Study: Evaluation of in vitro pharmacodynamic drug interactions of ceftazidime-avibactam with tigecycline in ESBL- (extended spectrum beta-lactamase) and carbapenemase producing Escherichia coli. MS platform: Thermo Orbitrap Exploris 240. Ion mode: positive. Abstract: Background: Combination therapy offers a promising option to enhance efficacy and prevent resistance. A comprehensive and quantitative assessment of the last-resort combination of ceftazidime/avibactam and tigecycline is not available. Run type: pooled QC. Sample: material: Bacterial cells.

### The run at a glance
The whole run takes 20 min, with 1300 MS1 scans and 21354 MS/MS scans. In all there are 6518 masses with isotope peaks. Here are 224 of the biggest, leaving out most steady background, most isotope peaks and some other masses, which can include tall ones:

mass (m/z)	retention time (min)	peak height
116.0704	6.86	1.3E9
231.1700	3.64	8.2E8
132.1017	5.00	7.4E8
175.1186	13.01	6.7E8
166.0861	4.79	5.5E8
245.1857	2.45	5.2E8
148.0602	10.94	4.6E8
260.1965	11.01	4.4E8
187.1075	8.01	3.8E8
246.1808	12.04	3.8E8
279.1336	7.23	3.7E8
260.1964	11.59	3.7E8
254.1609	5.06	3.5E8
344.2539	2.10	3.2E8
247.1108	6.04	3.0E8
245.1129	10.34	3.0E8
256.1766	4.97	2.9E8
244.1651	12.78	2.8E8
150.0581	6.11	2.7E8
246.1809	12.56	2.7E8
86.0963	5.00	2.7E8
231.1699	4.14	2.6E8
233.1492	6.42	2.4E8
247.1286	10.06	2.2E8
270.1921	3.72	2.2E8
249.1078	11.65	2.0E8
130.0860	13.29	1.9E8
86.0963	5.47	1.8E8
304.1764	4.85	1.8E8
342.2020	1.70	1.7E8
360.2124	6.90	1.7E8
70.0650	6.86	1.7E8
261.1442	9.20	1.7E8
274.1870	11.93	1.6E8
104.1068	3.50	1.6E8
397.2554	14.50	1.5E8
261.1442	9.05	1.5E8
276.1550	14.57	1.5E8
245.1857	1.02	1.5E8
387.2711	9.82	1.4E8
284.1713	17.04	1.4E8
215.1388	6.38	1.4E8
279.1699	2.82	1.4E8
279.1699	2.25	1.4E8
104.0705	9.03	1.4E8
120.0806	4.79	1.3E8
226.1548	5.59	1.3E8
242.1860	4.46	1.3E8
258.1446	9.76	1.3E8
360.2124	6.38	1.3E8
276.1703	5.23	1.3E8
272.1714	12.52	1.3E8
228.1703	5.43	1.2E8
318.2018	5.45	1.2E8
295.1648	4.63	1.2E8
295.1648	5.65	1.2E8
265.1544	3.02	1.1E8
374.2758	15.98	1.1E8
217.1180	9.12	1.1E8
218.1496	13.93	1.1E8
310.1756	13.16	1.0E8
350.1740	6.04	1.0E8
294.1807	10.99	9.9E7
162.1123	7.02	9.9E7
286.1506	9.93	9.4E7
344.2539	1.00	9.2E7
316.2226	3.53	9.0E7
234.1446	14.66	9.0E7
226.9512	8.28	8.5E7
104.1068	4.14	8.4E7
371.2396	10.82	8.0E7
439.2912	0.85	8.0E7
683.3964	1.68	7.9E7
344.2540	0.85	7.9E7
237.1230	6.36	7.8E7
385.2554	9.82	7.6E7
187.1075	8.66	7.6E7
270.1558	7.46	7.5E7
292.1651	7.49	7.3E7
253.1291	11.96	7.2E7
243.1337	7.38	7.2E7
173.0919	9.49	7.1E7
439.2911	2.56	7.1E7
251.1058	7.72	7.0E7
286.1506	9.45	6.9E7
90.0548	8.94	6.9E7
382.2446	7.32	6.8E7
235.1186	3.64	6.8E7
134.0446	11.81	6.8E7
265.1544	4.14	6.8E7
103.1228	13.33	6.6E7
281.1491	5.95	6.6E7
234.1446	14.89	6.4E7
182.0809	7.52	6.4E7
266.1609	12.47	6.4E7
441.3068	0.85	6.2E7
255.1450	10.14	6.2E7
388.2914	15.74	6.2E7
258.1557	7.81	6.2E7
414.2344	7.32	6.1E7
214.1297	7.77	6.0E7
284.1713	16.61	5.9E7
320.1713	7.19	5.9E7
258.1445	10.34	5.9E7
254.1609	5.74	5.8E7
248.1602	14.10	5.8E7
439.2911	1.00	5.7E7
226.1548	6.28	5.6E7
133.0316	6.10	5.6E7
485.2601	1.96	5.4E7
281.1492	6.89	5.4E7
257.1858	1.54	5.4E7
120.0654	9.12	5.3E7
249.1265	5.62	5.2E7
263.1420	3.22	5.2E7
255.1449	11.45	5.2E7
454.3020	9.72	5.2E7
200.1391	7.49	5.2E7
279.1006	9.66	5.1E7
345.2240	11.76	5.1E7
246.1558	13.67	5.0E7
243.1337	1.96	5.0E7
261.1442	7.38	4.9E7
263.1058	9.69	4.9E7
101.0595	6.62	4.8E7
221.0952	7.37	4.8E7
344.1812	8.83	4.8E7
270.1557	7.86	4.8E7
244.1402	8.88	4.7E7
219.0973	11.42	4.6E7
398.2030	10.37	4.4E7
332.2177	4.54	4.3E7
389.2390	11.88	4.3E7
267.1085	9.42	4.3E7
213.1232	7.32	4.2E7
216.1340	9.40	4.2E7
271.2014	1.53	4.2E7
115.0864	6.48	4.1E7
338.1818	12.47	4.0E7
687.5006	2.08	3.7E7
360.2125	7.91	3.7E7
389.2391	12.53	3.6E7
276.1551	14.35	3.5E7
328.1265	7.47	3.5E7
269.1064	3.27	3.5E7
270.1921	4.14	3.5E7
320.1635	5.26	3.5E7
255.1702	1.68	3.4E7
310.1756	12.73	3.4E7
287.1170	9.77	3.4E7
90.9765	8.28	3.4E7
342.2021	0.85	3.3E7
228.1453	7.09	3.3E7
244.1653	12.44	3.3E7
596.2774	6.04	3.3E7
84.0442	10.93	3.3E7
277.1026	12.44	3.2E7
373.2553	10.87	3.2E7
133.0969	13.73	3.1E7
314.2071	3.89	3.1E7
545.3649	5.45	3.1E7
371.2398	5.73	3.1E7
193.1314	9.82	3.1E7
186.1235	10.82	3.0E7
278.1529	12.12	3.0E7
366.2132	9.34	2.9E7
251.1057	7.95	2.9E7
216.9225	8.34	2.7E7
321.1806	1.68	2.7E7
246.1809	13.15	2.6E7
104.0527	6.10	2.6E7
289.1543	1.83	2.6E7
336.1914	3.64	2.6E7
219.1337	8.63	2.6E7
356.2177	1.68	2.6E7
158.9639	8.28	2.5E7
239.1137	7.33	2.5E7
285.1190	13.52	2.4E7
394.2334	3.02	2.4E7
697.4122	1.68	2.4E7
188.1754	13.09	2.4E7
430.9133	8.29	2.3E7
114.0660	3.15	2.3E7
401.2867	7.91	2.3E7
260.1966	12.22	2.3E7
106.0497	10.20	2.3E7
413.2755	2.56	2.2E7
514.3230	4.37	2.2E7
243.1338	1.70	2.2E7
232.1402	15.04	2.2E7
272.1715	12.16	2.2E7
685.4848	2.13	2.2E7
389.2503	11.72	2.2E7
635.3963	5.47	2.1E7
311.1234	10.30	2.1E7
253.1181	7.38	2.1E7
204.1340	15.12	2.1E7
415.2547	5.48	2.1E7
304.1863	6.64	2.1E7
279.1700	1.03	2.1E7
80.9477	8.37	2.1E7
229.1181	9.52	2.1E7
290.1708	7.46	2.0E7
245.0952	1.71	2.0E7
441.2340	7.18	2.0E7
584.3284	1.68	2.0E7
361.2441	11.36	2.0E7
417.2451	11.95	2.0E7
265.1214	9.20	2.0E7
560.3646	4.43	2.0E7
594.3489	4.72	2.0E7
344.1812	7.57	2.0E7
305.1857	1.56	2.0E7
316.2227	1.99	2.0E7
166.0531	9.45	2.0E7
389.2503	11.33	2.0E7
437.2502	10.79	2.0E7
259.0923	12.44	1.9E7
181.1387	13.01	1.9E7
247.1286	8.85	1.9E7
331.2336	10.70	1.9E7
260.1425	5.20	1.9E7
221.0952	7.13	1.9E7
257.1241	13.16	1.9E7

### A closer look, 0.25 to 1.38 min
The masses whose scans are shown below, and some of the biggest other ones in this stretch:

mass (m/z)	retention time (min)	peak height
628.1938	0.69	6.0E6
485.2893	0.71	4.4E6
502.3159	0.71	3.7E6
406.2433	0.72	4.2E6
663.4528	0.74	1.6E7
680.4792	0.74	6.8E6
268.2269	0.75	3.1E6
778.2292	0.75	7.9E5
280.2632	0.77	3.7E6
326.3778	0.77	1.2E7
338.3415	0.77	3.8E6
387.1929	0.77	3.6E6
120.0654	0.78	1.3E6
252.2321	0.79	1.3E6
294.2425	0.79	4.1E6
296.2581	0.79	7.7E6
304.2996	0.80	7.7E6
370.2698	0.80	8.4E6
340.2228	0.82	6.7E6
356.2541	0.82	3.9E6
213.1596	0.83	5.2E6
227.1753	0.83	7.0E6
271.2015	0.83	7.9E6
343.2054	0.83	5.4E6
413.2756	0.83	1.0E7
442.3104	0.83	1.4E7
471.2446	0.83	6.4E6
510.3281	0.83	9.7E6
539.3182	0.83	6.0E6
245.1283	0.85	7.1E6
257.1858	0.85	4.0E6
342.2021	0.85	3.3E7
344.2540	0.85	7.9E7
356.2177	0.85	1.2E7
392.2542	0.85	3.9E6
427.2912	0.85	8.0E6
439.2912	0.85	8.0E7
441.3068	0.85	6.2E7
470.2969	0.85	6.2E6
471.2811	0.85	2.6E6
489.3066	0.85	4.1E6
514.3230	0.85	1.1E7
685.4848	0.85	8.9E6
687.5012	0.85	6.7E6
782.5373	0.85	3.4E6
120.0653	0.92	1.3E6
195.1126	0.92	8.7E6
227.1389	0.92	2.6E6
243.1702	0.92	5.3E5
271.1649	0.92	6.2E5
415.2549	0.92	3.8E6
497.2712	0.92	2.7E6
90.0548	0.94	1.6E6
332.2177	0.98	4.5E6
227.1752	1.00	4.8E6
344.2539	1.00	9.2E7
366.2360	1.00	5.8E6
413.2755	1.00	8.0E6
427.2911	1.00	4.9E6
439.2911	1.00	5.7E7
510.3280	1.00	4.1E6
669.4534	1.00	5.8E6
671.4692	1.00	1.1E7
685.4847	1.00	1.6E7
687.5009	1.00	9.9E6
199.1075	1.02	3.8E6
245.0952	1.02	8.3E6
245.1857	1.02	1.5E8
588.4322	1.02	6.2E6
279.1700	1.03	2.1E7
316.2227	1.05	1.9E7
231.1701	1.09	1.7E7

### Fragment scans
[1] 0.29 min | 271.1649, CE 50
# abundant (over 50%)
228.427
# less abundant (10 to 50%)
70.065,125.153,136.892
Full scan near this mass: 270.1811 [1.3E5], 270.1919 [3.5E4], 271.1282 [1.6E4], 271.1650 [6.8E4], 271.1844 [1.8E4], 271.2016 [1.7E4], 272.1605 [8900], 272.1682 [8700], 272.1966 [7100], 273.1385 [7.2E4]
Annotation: Ion formula probably C13H23N2O4+. Some main peaks are unassigned, so the spectrum may be mixed.

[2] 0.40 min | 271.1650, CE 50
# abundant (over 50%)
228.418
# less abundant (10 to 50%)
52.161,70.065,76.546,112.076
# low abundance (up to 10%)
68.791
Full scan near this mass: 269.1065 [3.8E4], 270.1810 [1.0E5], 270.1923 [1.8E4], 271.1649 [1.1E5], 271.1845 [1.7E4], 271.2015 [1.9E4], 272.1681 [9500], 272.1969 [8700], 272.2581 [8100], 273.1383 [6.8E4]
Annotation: Ion formula probably C13H23N2O4+. Some main peaks are unassigned, so the spectrum may be mixed.

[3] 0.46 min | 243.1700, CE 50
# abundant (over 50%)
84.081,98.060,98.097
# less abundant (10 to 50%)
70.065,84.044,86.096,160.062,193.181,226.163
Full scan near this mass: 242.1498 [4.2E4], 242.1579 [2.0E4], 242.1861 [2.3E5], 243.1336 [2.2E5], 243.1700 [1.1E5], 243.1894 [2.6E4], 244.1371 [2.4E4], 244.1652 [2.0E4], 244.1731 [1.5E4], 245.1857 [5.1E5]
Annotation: The ion is C12H23N2O3+.
Peak formulas, by exact mass: m/z 70.065 C4H8N+ | m/z 84.044 C4H6NO+ | m/z 84.081 C5H10N+ | m/z 86.096 C5H12N+ | m/z 98.060 C5H8NO+ | m/z 98.097 C6H12N+

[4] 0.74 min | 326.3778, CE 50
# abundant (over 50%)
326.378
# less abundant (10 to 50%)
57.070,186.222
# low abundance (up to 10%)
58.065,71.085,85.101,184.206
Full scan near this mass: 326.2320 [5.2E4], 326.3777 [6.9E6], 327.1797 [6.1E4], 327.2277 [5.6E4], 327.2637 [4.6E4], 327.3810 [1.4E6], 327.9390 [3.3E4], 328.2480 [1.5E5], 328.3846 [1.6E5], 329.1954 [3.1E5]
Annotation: The ion is C22H48N+. Class: Organonitrogen compounds.
Peak formulas, by exact mass: m/z 57.070 C4H9+ | m/z 58.065 C3H8N+ | m/z 71.085 C5H11+ | m/z 85.101 C6H13+ | m/z 184.206 C12H26N+ | m/z 186.222 C12H28N+ | m/z 326.378 C22H48N+ (precursor)

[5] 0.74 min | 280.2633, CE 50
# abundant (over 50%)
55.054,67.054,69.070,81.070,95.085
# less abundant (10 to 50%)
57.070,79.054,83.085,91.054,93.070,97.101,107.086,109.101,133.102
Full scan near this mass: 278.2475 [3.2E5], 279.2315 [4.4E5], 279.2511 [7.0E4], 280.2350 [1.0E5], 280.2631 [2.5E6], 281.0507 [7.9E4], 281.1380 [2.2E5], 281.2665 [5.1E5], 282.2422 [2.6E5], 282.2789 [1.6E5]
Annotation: A weak lead: FA 18:2 amide, C18H33NO, [M+H]+.
Peak formulas, by exact mass: m/z 55.054 C4H7+ | m/z 57.070 C4H9+ | m/z 67.054 C5H7+ | m/z 69.070 C5H9+ | m/z 79.054 C6H7+ | m/z 81.070 C6H9+ | m/z 83.085 C6H11+ | m/z 91.054 C7H7+ | m/z 93.070 C7H9+ | m/z 95.085 C7H11+ | m/z 97.101 C7H13+ | m/z 107.086 C8H11+ | m/z 109.101 C8H13+ | m/z 133.102 C10H13+

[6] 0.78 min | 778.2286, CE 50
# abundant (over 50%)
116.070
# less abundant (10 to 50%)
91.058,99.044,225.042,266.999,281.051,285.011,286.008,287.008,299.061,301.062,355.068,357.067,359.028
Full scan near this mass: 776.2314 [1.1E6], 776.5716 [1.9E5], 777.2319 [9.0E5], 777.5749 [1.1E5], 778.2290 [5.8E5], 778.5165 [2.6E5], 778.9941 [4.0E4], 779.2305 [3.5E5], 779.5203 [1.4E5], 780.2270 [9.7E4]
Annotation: By mass alone: 116.070 C5H10NO2+, 99.044 C5H7O2+. No formula scored well. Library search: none.

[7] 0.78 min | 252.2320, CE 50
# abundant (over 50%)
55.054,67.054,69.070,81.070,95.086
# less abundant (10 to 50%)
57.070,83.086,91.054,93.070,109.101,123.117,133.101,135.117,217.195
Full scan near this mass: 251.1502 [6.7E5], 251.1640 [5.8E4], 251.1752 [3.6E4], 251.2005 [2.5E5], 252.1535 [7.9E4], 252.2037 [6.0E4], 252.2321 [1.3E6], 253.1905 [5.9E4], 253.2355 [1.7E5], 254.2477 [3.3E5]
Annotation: A weak lead: FA 16:2 amide, C16H29NO, [M+H]+.
Peak formulas, by exact mass: m/z 55.054 C4H7+ | m/z 57.070 C4H9+ | m/z 67.054 C5H7+ | m/z 69.070 C5H9+ | m/z 81.070 C6H9+ | m/z 83.086 C6H11+ | m/z 91.054 C7H7+ | m/z 93.070 C7H9+ | m/z 95.086 C7H11+ | m/z 109.101 C8H13+ | m/z 123.117 C9H15+ | m/z 133.101 C10H13+ | m/z 135.117 C10H15+ | m/z 217.195 C16H25+ (H2O + NH3 lost)

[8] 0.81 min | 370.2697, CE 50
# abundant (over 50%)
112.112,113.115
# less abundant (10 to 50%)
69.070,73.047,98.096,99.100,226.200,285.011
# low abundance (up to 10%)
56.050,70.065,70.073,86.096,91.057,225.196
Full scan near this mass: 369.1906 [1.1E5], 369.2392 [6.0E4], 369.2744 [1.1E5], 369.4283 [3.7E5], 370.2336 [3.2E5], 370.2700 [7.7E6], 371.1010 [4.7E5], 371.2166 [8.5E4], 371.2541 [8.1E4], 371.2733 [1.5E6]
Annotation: Likely formula C19H35N3O4 ([M+H]+, ion C19H36N3O4+). A better scan would help confirm this.
Peak formulas, by exact mass: m/z 56.050 C3H6N+ | m/z 69.070 C5H9+ | m/z 70.065 C4H8N+ | m/z 86.096 C5H12N+ | m/z 98.096 C6H12N+ | m/z 112.112 C7H14N+ | m/z 225.196 C13H25N2O+

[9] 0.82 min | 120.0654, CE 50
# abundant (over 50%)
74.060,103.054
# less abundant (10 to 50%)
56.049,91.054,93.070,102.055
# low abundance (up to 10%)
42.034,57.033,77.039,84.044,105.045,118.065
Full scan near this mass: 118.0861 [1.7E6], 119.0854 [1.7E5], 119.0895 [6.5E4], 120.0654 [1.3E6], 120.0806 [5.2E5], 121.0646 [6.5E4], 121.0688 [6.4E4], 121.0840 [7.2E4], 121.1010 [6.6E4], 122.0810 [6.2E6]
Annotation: The ion is C4H10NO3+.

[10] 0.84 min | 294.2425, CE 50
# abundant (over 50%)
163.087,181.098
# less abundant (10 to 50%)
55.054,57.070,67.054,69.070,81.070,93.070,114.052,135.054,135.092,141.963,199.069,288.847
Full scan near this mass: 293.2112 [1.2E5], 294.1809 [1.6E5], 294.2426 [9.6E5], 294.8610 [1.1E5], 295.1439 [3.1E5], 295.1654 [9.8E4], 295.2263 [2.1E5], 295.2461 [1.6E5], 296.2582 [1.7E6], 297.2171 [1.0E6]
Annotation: Ion formula probably C18H32NO2+. Some main peaks are unassigned, so the spectrum may be mixed.

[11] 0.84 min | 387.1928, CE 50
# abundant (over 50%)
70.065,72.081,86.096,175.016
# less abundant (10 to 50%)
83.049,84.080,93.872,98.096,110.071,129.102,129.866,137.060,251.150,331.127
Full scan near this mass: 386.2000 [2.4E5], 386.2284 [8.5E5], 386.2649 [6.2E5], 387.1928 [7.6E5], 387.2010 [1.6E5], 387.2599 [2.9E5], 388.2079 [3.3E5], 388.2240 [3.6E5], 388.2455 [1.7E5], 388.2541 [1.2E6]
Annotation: By mass alone: 137.060 C8H9O2+, 129.102 C6H13N2O+, 110.071 C5H8N3+, 98.096 C6H12N+, 86.096 C5H12N+, 84.080 C5H10N+, 83.049 C5H7O+, 72.081 C4H10N+, 70.065 C4H8N+. No formula scored well. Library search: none.

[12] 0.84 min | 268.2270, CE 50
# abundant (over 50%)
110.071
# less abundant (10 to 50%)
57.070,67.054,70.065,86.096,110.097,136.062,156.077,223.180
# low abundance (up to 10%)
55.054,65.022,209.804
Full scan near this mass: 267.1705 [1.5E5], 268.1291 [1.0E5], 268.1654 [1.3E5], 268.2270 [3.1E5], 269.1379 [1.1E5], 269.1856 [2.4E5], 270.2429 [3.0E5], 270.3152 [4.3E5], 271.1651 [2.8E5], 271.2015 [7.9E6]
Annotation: The ion is C16H30NO2+. A better scan would help confirm this.

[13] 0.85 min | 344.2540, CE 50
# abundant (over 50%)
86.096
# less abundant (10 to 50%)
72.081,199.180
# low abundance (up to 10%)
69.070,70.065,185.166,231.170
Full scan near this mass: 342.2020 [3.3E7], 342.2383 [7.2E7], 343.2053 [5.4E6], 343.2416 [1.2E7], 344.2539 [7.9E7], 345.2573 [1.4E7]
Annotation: Likely formula C17H33N3O4 ([M+H]+, ion C17H34N3O4+).
Peak formulas, by exact mass: m/z 69.070 C5H9+ | m/z 72.081 C4H10N+ | m/z 86.096 C5H12N+ | m/z 199.180 C11H23N2O+
Chance of each structure for C17H33N3O4 [M+H]+: Ile-Ile-Val, CCC(C)C(N)C(=O)NC(C(=O)NC(C(=O)O)C(C)C)C(C)CC: 18% | Leu-Ile-Val, CCC(C)C(NC(=O)C(N)CC(C)C)C(=O)NC(C(=O)O)C(C)C: 7% | Ile-Leu-Val, CCC(C)C(N)C(=O)NC(CC(C)C)C(=O)NC(C(=O)O)C(C)C: 7% | Leu-Leu-Val, CC(C)CC(N)C(=O)NC(CC(C)C)C(=O)NC(C(=O)O)C(C)C: 5% | none of these: 63%

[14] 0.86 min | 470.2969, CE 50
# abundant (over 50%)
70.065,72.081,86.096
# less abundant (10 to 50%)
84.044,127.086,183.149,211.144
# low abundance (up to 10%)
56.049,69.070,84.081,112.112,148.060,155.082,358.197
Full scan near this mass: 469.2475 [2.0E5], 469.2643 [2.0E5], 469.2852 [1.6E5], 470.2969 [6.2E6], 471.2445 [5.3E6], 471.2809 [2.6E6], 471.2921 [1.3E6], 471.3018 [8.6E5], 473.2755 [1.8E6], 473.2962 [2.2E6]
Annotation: Ion formula probably C22H40N5O6+.
Peak formulas, by exact mass: m/z 56.049 C3H6N+ | m/z 69.070 C5H9+ | m/z 70.065 C4H8N+ | m/z 72.081 C4H10N+ | m/z 84.044 C4H6NO+ | m/z 84.081 C5H10N+ | m/z 86.096 C5H12N+ | m/z 112.112 C7H14N+ | m/z 127.086 C6H11N2O+ | m/z 148.060 C5H10NO4+ | m/z 155.082 C7H11N2O2+ | m/z 183.149 C10H19N2O+ | m/z 211.144 C11H19N2O2+ | m/z 358.197 C16H28N3O6+

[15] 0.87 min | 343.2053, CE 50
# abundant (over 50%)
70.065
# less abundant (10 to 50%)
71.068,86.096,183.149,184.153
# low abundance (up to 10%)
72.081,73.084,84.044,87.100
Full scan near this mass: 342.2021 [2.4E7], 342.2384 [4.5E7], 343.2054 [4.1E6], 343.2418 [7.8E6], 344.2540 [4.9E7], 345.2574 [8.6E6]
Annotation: Likely formula C16H27N3O5 ([M+H]+, ion C16H28N3O5+). The selected precursor is its M+1 isotope peak. The spectrum may be mixed.

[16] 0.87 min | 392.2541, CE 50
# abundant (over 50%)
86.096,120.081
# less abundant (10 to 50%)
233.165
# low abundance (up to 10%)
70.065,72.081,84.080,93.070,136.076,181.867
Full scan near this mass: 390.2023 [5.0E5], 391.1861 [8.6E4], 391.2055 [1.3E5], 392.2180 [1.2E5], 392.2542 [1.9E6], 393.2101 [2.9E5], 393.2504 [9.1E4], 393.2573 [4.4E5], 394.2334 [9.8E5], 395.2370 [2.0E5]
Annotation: [M+H]+ of C21H33N3O4; a weak lead is Phe-Leu-Ile, CCC(C)C(NC(=O)C(CC(C)C)NC(=O)C(N)Cc1ccccc1)C(=O)O or something close to it. Class: Polypeptides.
Peak formulas, by exact mass: m/z 72.081 C4H10N+ | m/z 86.096 C5H12N+ | m/z 120.081 C8H10N+ | m/z 233.165 C14H21N2O+

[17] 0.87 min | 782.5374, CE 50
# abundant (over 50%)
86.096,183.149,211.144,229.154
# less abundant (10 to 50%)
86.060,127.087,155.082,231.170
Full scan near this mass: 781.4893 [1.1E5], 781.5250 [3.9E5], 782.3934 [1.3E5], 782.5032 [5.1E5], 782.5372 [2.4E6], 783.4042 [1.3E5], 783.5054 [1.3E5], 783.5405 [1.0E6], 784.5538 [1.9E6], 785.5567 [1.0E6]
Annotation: By mass alone: 127.087 C6H11N2O+, 86.096 C5H12N+, 86.060 C4H8NO+. No formula scored well. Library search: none.

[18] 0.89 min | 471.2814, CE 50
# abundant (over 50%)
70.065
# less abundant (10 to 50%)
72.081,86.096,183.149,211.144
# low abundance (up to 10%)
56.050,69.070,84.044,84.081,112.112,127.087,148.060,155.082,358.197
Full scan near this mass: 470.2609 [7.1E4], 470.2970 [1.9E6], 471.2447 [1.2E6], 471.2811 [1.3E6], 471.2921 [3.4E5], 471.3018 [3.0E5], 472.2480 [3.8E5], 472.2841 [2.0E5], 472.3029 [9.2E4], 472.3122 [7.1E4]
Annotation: Ion formula probably C22H39N4O7+. The spectrum may be mixed.
Peak formulas, by exact mass: m/z 69.070 C5H9+ | m/z 70.065 C4H8N+ | m/z 72.081 C4H10N+ | m/z 84.044 C4H6NO+ | m/z 84.081 C5H10N+ | m/z 86.096 C5H12N+ | m/z 112.112 C7H14N+ | m/z 127.087 C6H11N2O+ | m/z 148.060 C5H10NO4+ | m/z 155.082 C7H11N2O2+ | m/z 183.149 C10H19N2O+ | m/z 211.144 C11H19N2O2+ | m/z 358.197 C16H28N3O6+

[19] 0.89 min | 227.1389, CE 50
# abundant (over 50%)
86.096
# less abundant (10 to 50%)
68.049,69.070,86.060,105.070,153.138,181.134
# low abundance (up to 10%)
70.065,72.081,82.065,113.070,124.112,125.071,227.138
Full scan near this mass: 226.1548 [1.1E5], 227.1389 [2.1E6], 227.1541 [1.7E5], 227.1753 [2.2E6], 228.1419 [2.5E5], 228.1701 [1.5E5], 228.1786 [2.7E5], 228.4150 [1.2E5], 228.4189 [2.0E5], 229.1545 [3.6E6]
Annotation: Likely formula C11H18N2O3 ([M+H]+, ion C11H19N2O3+). Class: Carboxylic acids and derivatives. The spectrum may be mixed.
Peak formulas, by exact mass: m/z 68.049 C4H6N+ | m/z 69.070 C5H9+ | m/z 70.065 C4H8N+ | m/z 82.065 C5H8N+ | m/z 86.060 C4H8NO+ | m/z 86.096 C5H12N+ | m/z 105.070 C8H9+ | m/z 113.070 C5H9N2O+ | m/z 124.112 C8H14N+ | m/z 153.138 C9H17N2+ (C2H2O3 lost) | m/z 181.134 C10H17N2O+ (CH2O2 lost) | m/z 227.138 C11H19N2O3+ (precursor)
Chance of each structure for C11H18N2O3 [M+H]+: CC(C)CC1NC(=O)C2C(O)CCN2C1=O: 6% | CCC(C)C1NC(=O)C2C(O)CCN2C1=O: 6% | CC(C)CC1N=C(O)C2CCC(O)N2C1=O: 5% | Staphyloamide A, CCC(C)C1NC(=O)C2(O)CCCN2C1=O: 4% | none of these: 79%

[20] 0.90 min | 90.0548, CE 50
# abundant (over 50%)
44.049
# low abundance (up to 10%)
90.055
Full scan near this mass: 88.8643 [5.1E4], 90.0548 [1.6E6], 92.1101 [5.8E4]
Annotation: Likely formula C3H7NO2 ([M+H]+, ion C3H8NO2+).
Peak formulas, by exact mass: m/z 44.049 C2H6N+ (CH2O2 lost) | m/z 90.055 C3H8NO2+ (precursor)
Chance of each structure for C3H7NO2 [M+H]+: Alanine, CC(N)C(=O)O: 34% | none of these: 66%

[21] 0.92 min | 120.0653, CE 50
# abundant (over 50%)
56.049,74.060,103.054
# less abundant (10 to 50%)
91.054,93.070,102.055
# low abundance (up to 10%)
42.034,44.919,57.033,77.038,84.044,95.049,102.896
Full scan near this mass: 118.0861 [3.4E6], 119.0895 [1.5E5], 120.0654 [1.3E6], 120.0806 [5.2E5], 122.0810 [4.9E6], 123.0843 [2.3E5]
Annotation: The ion is C4H10NO3+.

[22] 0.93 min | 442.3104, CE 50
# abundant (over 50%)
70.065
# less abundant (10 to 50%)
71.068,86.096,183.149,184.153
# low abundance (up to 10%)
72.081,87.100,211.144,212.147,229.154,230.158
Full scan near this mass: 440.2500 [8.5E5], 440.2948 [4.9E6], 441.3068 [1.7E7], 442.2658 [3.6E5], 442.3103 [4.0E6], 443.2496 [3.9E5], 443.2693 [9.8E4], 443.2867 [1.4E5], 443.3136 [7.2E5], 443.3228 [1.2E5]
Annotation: Likely formula C22H40N4O5 ([M+H]+, ion C22H41N4O5+). The selected precursor is its M+1 isotope peak.

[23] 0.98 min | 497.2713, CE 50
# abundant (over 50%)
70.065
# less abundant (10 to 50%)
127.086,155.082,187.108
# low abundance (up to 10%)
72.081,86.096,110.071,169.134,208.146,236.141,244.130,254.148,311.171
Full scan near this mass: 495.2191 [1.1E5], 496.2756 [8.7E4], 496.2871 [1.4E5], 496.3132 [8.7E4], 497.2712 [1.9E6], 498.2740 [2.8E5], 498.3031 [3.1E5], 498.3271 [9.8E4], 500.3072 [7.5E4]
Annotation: [M+H]+ of C22H36N6O7; a weak lead is CC(NC(=O)C1CCCN1C(=O)CNC(=O)C(NC(=O)C1CCCN1C(=O)CN)C(C)C)C(=O)O or something close to it. Class: Polypeptides.
Peak formulas, by exact mass: m/z 70.065 C4H8N+ | m/z 72.081 C4H10N+ | m/z 127.086 C6H11N2O+ | m/z 155.082 C7H11N2O2+ | m/z 169.134 C9H17N2O+ | m/z 187.108 C8H15N2O3+ | m/z 244.130 C10H18N3O4+
Chance of each structure for C22H36N6O7 [M+H]+: CC(NC(=O)C1CCCN1C(=O)CNC(=O)C(NC(=O)C1CCCN1C(=O)CN)C(C)C)C(=O)O: 41% | none of these: 59%

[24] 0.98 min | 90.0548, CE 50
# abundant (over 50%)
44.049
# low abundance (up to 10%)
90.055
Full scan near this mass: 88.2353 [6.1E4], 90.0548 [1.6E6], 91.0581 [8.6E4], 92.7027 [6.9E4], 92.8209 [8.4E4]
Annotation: Likely formula C3H7NO2 ([M+H]+, ion C3H8NO2+).
Peak formulas, by exact mass: m/z 44.049 C2H6N+ (CH2O2 lost) | m/z 90.055 C3H8NO2+ (precursor)
Chance of each structure for C3H7NO2 [M+H]+: Alanine, CC(N)C(=O)O: 34% | Sarcosine, CNCC(=O)O: 3% | none of these: 63%

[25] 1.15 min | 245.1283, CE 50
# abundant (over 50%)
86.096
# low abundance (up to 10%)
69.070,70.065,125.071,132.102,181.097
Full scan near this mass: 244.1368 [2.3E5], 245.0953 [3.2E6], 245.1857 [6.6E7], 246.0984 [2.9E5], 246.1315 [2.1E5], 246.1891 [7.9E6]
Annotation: [M+H]+ of C14H16N2O2; a weak lead is cyclo(L-Phe-D-Pro), O=C1NC(Cc2ccccc2)C(=O)N2CCCC12 or something close to it. The spectrum may be mixed.
Peak formulas, by exact mass: m/z 69.070 C5H9+ | m/z 86.096 C5H12N+ | m/z 181.097 C9H13N2O2+ (C5H4 lost)
Chance of each structure for C14H16N2O2 [M+H]+: cyclo(L-Phe-D-Pro), O=C1NC(Cc2ccccc2)C(=O)N2CCCC12: 44% | none of these: 56%

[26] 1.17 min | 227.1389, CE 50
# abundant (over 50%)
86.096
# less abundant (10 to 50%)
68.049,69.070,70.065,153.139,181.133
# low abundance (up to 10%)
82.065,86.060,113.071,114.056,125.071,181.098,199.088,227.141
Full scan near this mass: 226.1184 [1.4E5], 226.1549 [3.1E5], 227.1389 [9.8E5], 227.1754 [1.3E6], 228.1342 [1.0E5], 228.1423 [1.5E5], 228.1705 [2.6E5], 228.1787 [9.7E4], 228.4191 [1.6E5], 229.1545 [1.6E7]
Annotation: Likely formula C11H18N2O3 ([M+H]+, ion C11H19N2O3+). Class: Carboxylic acids and derivatives. The spectrum may be mixed.
Peak formulas, by exact mass: m/z 68.049 C4H6N+ | m/z 69.070 C5H9+ | m/z 70.065 C4H8N+ | m/z 82.065 C5H8N+ | m/z 86.060 C4H8NO+ | m/z 86.096 C5H12N+ | m/z 125.071 C6H9N2O+ | m/z 153.139 C9H17N2+ (C2H2O3 lost) | m/z 181.133 C10H17N2O+ (CH2O2 lost) | m/z 227.141 C11H19N2O3+ (precursor)
Chance of each structure for C11H18N2O3 [M+H]+: CCC(C)C1NC(=O)C2C(O)CCN2C1=O: 8% | CCC(C)C1NC(=O)C2CCC(O)N2C1=O: 5% | cyclo(2-Hydroxy-Pro-Leu), CC(C)CC1NC(=O)C2(O)CCCN2C1=O: 4% | Staphyloamide A, CCC(C)C1NC(=O)C2(O)CCCN2C1=O: 4% | CC(C)CC1NC(=O)C2C(O)CCN2C1=O: 3% | none of these: 76%

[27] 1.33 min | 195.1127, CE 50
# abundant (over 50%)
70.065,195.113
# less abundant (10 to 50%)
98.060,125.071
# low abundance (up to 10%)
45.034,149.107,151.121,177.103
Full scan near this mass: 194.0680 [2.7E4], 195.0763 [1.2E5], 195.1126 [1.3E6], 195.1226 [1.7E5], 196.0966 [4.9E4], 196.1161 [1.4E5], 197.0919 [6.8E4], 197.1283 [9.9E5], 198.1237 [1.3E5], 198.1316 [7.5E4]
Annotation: The ion is C10H15N2O2+.
Peak formulas, by exact mass: m/z 45.034 C2H5O+ | m/z 70.065 C4H8N+ | m/z 98.060 C5H8NO+ (C5H7NO lost) | m/z 125.071 C6H9N2O+ (C4H6O lost) | m/z 149.107 C9H13N2+ (CH2O2 lost) | m/z 177.103 C10H13N2O+ (H2O lost) | m/z 195.113 C10H15N2O2+ (precursor)

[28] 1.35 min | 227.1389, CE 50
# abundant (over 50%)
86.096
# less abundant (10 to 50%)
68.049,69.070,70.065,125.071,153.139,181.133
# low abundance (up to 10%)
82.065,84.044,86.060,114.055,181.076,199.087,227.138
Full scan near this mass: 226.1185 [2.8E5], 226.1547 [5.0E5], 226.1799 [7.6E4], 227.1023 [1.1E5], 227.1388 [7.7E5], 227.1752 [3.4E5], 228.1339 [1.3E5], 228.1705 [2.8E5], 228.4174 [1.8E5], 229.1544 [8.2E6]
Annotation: Likely formula C11H18N2O3 ([M+H]+, ion C11H19N2O3+). Class: Carboxylic acids and derivatives.
Peak formulas, by exact mass: m/z 68.049 C4H6N+ | m/z 69.070 C5H9+ | m/z 70.065 C4H8N+ | m/z 82.065 C5H8N+ | m/z 84.044 C4H6NO+ | m/z 86.060 C4H8NO+ | m/z 86.096 C5H12N+ | m/z 114.055 C5H8NO2+ | m/z 125.071 C6H9N2O+ | m/z 153.139 C9H17N2+ (C2H2O3 lost) | m/z 181.133 C10H17N2O+ (CH2O2 lost) | m/z 227.138 C11H19N2O3+ (precursor)
Chance of each structure for C11H18N2O3 [M+H]+: CCC(C)C1NC(=O)C2C(O)CCN2C1=O: 8% | CCC(C)C1NC(=O)C2CCC(O)N2C1=O: 5% | cyclo(2-Hydroxy-Pro-Leu), CC(C)CC1NC(=O)C2(O)CCCN2C1=O: 4% | Staphyloamide A, CCC(C)C1NC(=O)C2(O)CCCN2C1=O: 4% | CC(C)CC1NC(=O)C2C(O)CCN2C1=O: 3% | none of these: 76%

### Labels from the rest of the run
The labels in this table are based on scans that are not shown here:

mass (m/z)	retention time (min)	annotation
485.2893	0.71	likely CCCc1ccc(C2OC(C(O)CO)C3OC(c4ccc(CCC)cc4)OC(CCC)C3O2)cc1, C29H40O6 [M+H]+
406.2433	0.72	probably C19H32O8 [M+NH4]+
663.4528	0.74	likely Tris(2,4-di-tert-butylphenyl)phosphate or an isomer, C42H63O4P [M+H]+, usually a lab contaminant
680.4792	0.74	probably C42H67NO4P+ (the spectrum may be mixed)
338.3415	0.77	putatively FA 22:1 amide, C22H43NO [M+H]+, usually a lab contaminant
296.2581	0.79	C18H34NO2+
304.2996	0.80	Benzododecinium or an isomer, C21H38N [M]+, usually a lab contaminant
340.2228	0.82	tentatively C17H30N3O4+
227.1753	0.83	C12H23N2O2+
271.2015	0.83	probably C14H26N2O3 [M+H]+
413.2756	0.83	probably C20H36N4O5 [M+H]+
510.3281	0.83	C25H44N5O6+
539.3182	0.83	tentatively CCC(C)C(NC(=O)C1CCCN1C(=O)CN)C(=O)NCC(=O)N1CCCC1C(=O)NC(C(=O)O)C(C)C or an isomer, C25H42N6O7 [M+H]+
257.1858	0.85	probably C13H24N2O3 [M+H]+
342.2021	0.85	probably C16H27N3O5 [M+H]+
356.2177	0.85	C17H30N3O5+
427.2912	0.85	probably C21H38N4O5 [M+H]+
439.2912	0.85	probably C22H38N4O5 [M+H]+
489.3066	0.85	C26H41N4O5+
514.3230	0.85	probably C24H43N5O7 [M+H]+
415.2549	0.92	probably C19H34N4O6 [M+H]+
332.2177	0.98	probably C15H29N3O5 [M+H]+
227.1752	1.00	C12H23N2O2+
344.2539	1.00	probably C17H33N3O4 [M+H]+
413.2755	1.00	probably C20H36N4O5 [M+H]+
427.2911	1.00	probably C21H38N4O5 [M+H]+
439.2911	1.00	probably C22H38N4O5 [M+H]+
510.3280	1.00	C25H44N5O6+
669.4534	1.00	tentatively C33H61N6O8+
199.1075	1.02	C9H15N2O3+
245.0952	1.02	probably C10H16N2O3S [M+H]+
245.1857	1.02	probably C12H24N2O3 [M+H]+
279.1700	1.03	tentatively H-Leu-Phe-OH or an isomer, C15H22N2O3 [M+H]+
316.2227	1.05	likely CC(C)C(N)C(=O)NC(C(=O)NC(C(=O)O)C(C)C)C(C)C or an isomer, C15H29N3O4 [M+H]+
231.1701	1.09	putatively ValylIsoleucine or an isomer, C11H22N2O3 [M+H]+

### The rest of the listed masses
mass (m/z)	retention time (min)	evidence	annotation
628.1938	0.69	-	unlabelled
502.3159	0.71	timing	probably [M+NH4]+ of the molecule that gives 485.2893 (C29H40O6)
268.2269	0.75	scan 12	probably C16H30NO2+
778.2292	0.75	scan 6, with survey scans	probably an isotope peak of 776.2310
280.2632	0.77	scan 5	tentatively FA 18:2 amide, C18H33NO [M+H]+
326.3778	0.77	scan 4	C22H48N+
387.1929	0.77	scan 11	unlabelled
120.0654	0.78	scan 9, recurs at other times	probably C4H10NO3+ (perhaps background, or a peak's tail)
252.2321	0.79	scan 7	tentatively FA 16:2 amide, C16H29NO [M+H]+
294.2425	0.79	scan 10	tentatively C18H32NO2+ (the spectrum may be mixed)
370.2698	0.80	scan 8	probably C19H35N3O4 [M+H]+
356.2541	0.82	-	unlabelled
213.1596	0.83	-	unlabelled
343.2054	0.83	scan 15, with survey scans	probably an isotope peak of 342.2021
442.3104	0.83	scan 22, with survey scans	probably an isotope peak of 441.3068
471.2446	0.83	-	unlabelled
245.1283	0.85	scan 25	tentatively cyclo(L-Phe-D-Pro) or an isomer, C14H16N2O2 [M+H]+ (the spectrum may be mixed)
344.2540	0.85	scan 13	probably C17H33N3O4 [M+H]+
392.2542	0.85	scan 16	tentatively Phe-Leu-Ile or an isomer, C21H33N3O4 [M+H]+
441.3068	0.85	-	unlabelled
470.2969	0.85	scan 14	tentatively C22H40N5O6+
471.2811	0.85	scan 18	tentatively C22H39N4O7+ (the spectrum may be mixed)
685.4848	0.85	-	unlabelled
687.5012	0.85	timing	probably [2M+H]+ of the molecule that gives 344.2540 (C17H33N3O4)
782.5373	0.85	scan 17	unlabelled
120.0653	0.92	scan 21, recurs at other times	probably C4H10NO3+ (perhaps background, or a peak's tail)
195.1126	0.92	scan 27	C10H15N2O2+
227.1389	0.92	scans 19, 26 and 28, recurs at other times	probably C11H18N2O3 [M+H]+ (the spectrum may be mixed) (perhaps background, or a peak's tail)
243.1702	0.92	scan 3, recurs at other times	C12H23N2O3+ (perhaps background, or a peak's tail)
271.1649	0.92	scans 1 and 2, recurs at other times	tentatively C13H23N2O4+ (the spectrum may be mixed) (perhaps background, or a peak's tail)
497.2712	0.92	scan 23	tentatively CC(NC(=O)C1CCCN1C(=O)CNC(=O)C(NC(=O)C1CCCN1C(=O)CN)C(C)C)C(=O)O or an isomer, C22H36N6O7 [M+H]+
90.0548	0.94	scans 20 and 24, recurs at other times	probably C3H7NO2 [M+H]+ (perhaps background, or a peak's tail)
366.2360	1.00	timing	probably [M+Na]+ of the molecule that gives 344.2539 (C17H33N3O4)
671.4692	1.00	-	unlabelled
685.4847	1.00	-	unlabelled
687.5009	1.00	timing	probably [2M+H]+ of the molecule that gives 344.2539 (C17H33N3O4)
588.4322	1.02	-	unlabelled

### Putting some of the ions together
- At 0.71 min, 2 masses probably come from one molecule, likely CCCc1ccc(C2OC(C(O)CO)C3OC(c4ccc(CCC)cc4)OC(CCC)C3O2)cc1 (C29H40O6): 485.2893 [M+H]+ and 502.3159 [M+NH4]+.
- At 0.85 min, 2 masses probably come from one molecule, C17H33N3O4: 344.2540 [M+H]+ and 687.5012 [2M+H]+.
- At 1.00 min, 3 masses probably come from one molecule, C17H33N3O4: 344.2539 [M+H]+, 366.2360 [M+Na]+ and 687.5009 [2M+H]+.